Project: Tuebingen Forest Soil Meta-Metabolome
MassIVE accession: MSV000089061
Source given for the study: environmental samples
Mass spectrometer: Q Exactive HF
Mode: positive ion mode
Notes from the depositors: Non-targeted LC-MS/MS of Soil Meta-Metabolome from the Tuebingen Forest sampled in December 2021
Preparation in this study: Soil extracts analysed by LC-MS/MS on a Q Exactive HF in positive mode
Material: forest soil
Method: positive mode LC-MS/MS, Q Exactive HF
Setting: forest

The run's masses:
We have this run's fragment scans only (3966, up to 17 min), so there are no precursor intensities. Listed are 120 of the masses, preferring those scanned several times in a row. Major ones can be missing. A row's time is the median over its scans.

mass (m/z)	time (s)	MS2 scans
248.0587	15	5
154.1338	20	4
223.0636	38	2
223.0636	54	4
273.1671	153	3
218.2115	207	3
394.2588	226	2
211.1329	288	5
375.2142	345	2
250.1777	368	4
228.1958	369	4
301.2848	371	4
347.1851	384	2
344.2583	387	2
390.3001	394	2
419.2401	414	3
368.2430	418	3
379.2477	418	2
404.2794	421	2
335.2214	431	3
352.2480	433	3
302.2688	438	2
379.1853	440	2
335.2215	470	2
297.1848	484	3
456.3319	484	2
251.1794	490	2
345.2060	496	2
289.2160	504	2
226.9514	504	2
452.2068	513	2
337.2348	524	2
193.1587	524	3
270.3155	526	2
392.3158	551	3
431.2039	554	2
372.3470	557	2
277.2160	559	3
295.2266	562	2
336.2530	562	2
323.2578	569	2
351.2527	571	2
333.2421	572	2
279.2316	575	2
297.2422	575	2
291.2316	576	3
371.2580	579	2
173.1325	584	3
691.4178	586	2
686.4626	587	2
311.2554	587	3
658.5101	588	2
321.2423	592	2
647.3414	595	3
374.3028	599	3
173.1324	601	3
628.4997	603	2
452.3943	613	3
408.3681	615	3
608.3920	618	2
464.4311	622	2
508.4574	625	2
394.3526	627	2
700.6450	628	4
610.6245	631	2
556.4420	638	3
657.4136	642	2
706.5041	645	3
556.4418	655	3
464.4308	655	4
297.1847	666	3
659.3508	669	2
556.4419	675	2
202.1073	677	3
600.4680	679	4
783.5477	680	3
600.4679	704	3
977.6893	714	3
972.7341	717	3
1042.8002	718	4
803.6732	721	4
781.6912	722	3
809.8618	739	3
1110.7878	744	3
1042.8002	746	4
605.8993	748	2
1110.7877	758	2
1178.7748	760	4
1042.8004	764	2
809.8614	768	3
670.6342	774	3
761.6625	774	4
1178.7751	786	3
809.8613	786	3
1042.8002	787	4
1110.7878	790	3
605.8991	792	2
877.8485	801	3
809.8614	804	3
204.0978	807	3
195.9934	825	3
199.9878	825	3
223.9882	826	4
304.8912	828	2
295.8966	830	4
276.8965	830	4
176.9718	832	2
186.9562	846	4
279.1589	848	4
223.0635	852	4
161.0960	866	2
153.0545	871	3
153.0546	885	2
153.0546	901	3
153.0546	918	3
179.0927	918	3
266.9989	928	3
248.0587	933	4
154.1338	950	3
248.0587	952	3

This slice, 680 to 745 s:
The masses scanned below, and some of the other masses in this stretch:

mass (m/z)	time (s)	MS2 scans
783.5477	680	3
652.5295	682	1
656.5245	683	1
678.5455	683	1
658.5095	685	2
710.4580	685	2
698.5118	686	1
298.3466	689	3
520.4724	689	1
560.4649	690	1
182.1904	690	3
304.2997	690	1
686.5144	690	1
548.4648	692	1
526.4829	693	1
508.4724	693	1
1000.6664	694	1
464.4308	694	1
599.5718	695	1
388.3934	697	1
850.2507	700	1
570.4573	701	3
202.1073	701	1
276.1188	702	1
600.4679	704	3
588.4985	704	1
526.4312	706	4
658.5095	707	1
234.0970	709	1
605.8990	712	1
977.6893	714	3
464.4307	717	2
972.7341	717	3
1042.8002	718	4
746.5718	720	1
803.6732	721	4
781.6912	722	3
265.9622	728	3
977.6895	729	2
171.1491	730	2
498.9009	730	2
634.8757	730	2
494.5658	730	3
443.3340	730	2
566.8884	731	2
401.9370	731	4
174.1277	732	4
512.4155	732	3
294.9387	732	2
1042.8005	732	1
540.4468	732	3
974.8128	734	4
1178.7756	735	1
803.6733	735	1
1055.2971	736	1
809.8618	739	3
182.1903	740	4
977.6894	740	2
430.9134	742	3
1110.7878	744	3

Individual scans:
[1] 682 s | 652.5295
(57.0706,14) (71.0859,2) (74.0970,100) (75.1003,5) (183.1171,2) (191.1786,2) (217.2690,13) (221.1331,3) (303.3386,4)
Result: Candidate ion formulas, none certain: C42H70NO4+ 0.55. Fragments with one fitting formula: 74.0970 C4H12N+.

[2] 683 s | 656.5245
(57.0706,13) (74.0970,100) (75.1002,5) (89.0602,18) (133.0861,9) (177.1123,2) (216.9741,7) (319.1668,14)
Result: Tentative composition C41H70NO5+.
Peak assignments: 74.0970 = C4H12N+ | 57.0706 = C4H9+

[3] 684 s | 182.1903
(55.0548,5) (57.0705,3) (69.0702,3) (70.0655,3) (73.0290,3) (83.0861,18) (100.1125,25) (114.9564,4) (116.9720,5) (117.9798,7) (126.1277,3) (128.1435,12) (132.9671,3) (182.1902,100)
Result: Ion formula C12H24N+; adduct and structure open. Likely class: Organonitrogen compounds.
Peak assignments: 182.1902 = C12H24N+ (precursor) | 128.1435 = C8H18N+ (C4H6 lost) | 126.1277 = C8H16N+ (C4H8 lost) | 100.1125 = C6H14N+ (C6H10 lost) | 83.0861 = C6H11+ (C6H13N lost) | 70.0655 = C4H8N+ | 69.0702 = C5H9+ | 57.0705 = C4H9+ | 55.0548 = C4H7+

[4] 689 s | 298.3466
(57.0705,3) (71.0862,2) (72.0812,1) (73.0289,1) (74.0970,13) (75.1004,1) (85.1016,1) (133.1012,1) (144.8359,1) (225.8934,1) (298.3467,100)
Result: Ion formula C20H44N+; adduct and structure open.
Peak assignments: 298.3467 = C20H44N+ (precursor) | 85.1016 = C6H13+ | 74.0970 = C4H12N+ | 72.0812 = C4H10N+ | 71.0862 = C5H11+ | 57.0705 = C4H9+

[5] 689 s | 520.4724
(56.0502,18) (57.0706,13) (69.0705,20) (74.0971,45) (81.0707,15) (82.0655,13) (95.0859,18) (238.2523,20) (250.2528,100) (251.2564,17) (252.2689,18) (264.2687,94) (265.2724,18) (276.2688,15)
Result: Level 3: Cer 33:3;O2 | C33H61NO3 | [M+H]+.
Peak assignments: 276.2688 = C19H34N+ | 264.2687 = C18H34N+ | 252.2689 = C17H34N+ | 250.2528 = C17H32N+ | 95.0859 = C7H11+ | 82.0655 = C5H8N+ | 81.0707 = C6H9+ | 74.0971 = C4H12N+ | 69.0705 = C5H9+ | 57.0706 = C4H9+ | 56.0502 = C3H6N+

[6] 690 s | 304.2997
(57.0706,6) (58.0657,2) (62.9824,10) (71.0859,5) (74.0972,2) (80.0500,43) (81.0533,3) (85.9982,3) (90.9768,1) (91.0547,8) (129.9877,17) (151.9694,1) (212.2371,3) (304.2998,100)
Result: [M]+ of C21H38N: Cetylpyridinium, CCCCCCCCCCCCCCCC[n+]1ccccc1, or an isomer much like it.
Peak assignments: 304.2998 = C21H38N+ (precursor) | 212.2371 = C14H30N+ (C7H8 lost) | 91.0547 = C7H7+ | 80.0500 = C5H6N+ | 74.0972 = C4H12N+ | 71.0859 = C5H11+ | 58.0657 = C3H8N+ | 57.0706 = C4H9+

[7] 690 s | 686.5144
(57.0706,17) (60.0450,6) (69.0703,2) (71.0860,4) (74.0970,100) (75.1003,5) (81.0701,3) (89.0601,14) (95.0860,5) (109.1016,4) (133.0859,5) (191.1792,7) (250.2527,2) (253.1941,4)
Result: Candidate ion formulas, none certain: C45H68NO4+ 0.48. Fragments with one fitting formula: 133.0859 C6H13O3+, 95.0860 C7H11+, 89.0601 C4H9O2+, 74.0970 C4H12N+.

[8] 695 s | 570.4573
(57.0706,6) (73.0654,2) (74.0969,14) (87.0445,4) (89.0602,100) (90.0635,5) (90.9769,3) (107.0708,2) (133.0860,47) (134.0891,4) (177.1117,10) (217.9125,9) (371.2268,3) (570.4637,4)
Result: C29H64NO9+; most likely C29H60O9 as [M+NH4]+. No structure assigned.
Peak assignments: 570.4637 = C29H64NO9+ (precursor) | 177.1117 = C8H17O4+ | 133.0860 = C6H13O3+ | 89.0602 = C4H9O2+ | 87.0445 = C4H7O2+ | 57.0706 = C4H9+
Chance of each structure for C29H60O9 [M+NH4]+: 26% CCCCCCCCCCCC(C)OCCOCCOCCOCCOCCOCCOCCOCCO | 14% CCCCCCCCCCCCCOCCOCCOCCOCCOCCOCCOCCOCCO | 4% CCCCCCCCCCC(CC)OCCOCCOCCOCCOCCOCCOCCOCCO (in silico) | 3% CCCCCCC(CCCCCC)OCCOCCOCCOCCOCCOCCOCCOCCO (in silico) | 53% other

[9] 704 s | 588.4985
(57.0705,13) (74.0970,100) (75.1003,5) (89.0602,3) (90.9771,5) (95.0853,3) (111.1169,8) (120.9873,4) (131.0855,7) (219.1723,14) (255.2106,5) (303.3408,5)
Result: Candidate ion formulas, none certain: C37H66NO4+ 0.80. Assuming C37H66NO4+: fragments: 255.2106 C19H27+, 131.0855 C10H11+, 111.1169 C8H15+, 57.0705 C4H9+.

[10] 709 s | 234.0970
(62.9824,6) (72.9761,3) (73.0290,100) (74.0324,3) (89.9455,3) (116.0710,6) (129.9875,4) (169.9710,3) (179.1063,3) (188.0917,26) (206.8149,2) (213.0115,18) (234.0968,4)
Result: Candidate ion formulas, none certain: C9H16NO6+ 0.94. Top candidate: [M+H]+ of C9H15NO6. Assuming C9H16NO6+: fragment formulas: 188.0917 C8H14NO4+, 116.0710 C5H10NO2+, 73.0290 C3H5O2+. Neutral losses: CH2O2 to 188.0917.

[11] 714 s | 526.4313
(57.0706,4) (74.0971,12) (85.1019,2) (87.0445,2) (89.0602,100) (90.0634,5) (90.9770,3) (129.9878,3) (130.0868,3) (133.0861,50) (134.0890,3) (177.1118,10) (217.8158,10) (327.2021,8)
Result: C27H60NO8+; most likely C27H56O8 as [M+NH4]+. No structure assigned.
Peak assignments: 327.2021 = C14H31O8+ | 57.0706 = C4H9+
Chance of each structure for C27H56O8 [M+NH4]+: 19% CCCCCCCCCCCCCOCCOCCOCCOCCOCCOCCOCCO | 10% CCCCCCCCCCCC(C)OCCOCCOCCOCCOCCOCCOCCO (in silico) | 71% other

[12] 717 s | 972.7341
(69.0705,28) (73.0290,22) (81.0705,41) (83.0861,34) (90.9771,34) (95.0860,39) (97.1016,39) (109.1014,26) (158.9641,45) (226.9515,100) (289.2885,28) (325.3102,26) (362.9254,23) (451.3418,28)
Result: Fragments with one fitting formula: 109.1014 C8H13+, 97.1016 C7H13+, 95.0860 C7H11+, 83.0861 C6H11+.

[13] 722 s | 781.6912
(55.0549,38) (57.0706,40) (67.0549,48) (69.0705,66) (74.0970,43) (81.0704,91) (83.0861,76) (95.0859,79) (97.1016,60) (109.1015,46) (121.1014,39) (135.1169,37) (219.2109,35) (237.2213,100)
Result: Fragments with one fitting formula: 135.1169 C10H15+, 121.1014 C9H13+, 109.1015 C8H13+, 97.1016 C7H13+, 95.0859 C7H11+, 83.0861 C6H11+, 81.0704 C6H9+, 74.0970 C4H12N+.

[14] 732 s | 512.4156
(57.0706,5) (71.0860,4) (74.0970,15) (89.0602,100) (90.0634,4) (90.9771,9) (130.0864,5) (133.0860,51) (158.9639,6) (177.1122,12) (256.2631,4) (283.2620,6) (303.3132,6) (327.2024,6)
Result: [M+NH4]+ of C26H54O8; a weak lead is Dodecylheptaglycol, CCCCCCCCCCCCOCCOCCOCCOCCOCCOCCOCCO or something close to it.
Peak assignments: 327.2024 = C14H31O8+ | 177.1122 = C8H17O4+ | 133.0860 = C6H13O3+ | 89.0602 = C4H9O2+ | 57.0706 = C4H9+

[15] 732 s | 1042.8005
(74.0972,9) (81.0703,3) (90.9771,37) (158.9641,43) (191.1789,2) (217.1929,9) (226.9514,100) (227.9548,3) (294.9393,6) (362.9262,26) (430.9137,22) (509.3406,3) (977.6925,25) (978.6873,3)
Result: Reads as salt cluster ion.

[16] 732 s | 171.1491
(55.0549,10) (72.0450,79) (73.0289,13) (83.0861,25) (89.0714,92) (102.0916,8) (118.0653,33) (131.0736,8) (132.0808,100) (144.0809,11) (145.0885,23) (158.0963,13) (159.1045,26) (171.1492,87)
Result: C9H19N2O+; most likely C9H18N2O as [M+H]+. No structure assigned.

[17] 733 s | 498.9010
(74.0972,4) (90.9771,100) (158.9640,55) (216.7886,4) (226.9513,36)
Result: Reads as salt cluster ion.

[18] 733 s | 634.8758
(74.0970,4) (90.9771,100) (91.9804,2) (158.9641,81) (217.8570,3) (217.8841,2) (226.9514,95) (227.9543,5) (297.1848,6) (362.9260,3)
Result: Reads as salt cluster ion.

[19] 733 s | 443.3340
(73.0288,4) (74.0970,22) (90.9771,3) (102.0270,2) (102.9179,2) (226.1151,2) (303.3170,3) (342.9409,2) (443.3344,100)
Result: Tentative composition C23H48NaO6+. This scan alone may not settle the call.

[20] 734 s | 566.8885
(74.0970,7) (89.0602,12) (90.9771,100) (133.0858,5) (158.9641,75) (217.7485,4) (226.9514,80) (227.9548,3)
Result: Reads as salt cluster ion.

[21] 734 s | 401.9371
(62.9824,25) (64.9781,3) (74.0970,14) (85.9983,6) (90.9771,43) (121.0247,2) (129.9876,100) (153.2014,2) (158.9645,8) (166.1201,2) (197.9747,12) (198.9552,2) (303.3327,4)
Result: Reads as inorganic or metal-containing ion.

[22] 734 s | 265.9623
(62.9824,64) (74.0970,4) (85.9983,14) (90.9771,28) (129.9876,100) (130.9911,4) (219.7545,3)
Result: Reads as inorganic or metal-containing ion.

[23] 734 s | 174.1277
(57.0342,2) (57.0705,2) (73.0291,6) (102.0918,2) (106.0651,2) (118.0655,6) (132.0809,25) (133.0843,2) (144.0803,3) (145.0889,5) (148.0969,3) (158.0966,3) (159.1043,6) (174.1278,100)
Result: Likely 2,2,4-Trimethyl-1,2-dihydroquinoline, CC1=CC(C)(C)Nc2ccccc21 (C12H15N, [M+H]+).
Peak assignments: 174.1278 = C12H16N+ (precursor) | 159.1043 = C11H13N+• | 158.0966 = C11H12N+ (CH4 lost) | 145.0889 = C10H11N+• | 144.0803 = C10H10N+ (C2H6 lost) | 132.0809 = C9H10N+ (C3H6 lost) | 118.0655 = C8H8N+ (C4H8 lost) | 106.0651 = C7H8N+ (C5H8 lost) | 57.0705 = C4H9+
Chance of each structure for C12H15N [M+H]+: 73% 2,2,4-Trimethyl-1,2-dihydroquinoline, CC1=CC(C)(C)Nc2ccccc21 | 27% other

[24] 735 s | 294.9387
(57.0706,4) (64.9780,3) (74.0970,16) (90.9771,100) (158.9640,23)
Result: Reads as salt cluster ion.

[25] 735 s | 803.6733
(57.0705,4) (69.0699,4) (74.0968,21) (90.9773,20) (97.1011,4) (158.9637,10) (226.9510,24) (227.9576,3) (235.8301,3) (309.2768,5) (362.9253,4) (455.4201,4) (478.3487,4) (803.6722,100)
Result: Fragments with one fitting formula: 97.1011 C7H13+, 74.0968 C4H12N+, 69.0699 C5H9+.

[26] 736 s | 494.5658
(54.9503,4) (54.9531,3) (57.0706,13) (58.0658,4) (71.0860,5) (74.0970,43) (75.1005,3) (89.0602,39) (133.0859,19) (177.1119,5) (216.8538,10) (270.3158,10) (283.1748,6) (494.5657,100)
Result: Ion formula C34H72N+; adduct and structure open.

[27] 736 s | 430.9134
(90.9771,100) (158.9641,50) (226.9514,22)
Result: Reads as salt cluster ion.

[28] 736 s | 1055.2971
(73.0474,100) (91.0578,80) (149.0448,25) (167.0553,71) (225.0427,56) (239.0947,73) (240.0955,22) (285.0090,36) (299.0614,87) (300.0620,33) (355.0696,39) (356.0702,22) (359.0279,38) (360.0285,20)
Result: Reads as siloxane background ion.

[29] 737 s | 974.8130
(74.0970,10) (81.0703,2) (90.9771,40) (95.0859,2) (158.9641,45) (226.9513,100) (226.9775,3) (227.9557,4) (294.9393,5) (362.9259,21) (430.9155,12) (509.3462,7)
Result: Reads as salt cluster ion.

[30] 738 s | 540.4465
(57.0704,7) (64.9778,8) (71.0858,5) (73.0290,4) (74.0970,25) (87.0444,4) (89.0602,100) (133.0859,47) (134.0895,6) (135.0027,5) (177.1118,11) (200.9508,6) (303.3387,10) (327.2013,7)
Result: Ion formula C28H62NO8+; adduct and structure open.
Peak assignments: 327.2013 = C14H31O8+ | 87.0444 = C4H7O2+ | 73.0290 = C3H5O2+ | 71.0858 = C5H11+ | 57.0704 = C4H9+

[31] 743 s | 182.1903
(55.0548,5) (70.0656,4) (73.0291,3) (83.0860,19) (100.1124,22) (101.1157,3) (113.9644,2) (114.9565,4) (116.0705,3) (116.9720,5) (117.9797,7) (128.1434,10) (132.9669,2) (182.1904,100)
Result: Ion formula C12H24N+; adduct and structure open.
Peak assignments: 182.1904 = C12H24N+ (precursor) | 128.1434 = C8H18N+ (C4H6 lost) | 100.1124 = C6H14N+ (C6H10 lost) | 83.0860 = C6H11+ (C6H13N lost) | 70.0656 = C4H8N+ | 55.0548 = C4H7+

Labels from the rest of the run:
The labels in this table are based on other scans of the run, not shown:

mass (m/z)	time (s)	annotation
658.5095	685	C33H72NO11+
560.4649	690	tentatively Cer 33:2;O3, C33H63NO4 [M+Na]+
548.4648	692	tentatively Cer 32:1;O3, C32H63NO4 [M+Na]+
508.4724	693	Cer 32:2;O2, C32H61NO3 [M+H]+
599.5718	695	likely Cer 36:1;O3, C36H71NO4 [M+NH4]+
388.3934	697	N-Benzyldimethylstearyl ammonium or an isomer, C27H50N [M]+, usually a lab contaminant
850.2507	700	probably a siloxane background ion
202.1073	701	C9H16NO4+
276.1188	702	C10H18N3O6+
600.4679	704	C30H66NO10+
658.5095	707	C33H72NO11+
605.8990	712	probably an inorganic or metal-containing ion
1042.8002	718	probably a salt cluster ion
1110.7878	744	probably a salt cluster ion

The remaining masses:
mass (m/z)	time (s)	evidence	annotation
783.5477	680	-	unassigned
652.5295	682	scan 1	unassigned
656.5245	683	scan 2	tentatively C41H70NO5+
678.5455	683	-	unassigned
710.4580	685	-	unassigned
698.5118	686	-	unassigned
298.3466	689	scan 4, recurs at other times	C20H44N+ (perhaps background, or a peak's tail)
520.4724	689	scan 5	Cer 33:3;O2, C33H61NO3 [M+H]+
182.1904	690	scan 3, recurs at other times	C12H24N+ (perhaps background, or a peak's tail)
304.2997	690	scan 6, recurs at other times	Cetylpyridinium or an isomer, C21H38N [M]+, usually a lab contaminant (perhaps background, or a peak's tail)
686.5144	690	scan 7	unassigned
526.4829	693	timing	probably [M+H]+ of the molecule that gives 548.4648 (tentatively Cer 32:1;O3)
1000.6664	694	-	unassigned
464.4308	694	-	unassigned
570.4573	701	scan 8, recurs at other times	probably C29H60O9 [M+NH4]+ (perhaps background, or a peak's tail)
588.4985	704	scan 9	unassigned
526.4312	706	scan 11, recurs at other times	probably C27H56O8 [M+NH4]+ (perhaps background, or a peak's tail)
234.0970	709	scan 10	unassigned
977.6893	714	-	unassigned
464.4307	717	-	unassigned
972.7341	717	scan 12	unassigned
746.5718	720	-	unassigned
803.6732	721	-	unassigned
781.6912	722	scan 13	unassigned
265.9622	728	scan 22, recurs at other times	probably an inorganic or metal-containing ion (perhaps background, or a peak's tail)
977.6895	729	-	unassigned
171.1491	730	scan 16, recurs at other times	probably C9H18N2O [M+H]+ (perhaps background, or a peak's tail)
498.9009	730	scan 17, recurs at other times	probably a salt cluster ion (perhaps background, or a peak's tail)
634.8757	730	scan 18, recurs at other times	probably a salt cluster ion (perhaps background, or a peak's tail)
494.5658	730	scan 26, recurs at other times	probably C34H72N+ (perhaps background, or a peak's tail)
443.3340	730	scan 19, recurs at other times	tentatively C23H48NaO6+ (perhaps background, or a peak's tail)
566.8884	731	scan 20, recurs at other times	probably a salt cluster ion (perhaps background, or a peak's tail)
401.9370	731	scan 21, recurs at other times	probably an inorganic or metal-containing ion (perhaps background, or a peak's tail)
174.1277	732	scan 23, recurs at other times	likely 2,2,4-Trimethyl-1,2-dihydroquinoline, C12H15N [M+H]+, usually a lab contaminant (perhaps background, or a peak's tail)
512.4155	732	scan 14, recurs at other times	tentatively Dodecylheptaglycol or an isomer, C26H54O8 [M+NH4]+, usually a lab contaminant (perhaps background, or a peak's tail)
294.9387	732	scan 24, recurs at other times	probably a salt cluster ion (perhaps background, or a peak's tail)
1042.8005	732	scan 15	probably a salt cluster ion
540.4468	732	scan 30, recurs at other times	C28H62NO8+ (perhaps background, or a peak's tail)
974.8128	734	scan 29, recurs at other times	probably a salt cluster ion (perhaps background, or a peak's tail)
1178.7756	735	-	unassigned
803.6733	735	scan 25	unassigned
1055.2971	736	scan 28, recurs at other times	probably a siloxane background ion (perhaps background, or a peak's tail)
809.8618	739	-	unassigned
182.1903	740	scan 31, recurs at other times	C12H24N+ (perhaps background, or a peak's tail)
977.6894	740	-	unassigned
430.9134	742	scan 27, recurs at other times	probably a salt cluster ion (perhaps background, or a peak's tail)

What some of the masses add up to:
- At 692 s, 2 masses probably come from one molecule, tentatively Cer 32:1;O3 (C32H63NO4): 548.4648 [M+Na]+ and 526.4829 [M+H]+.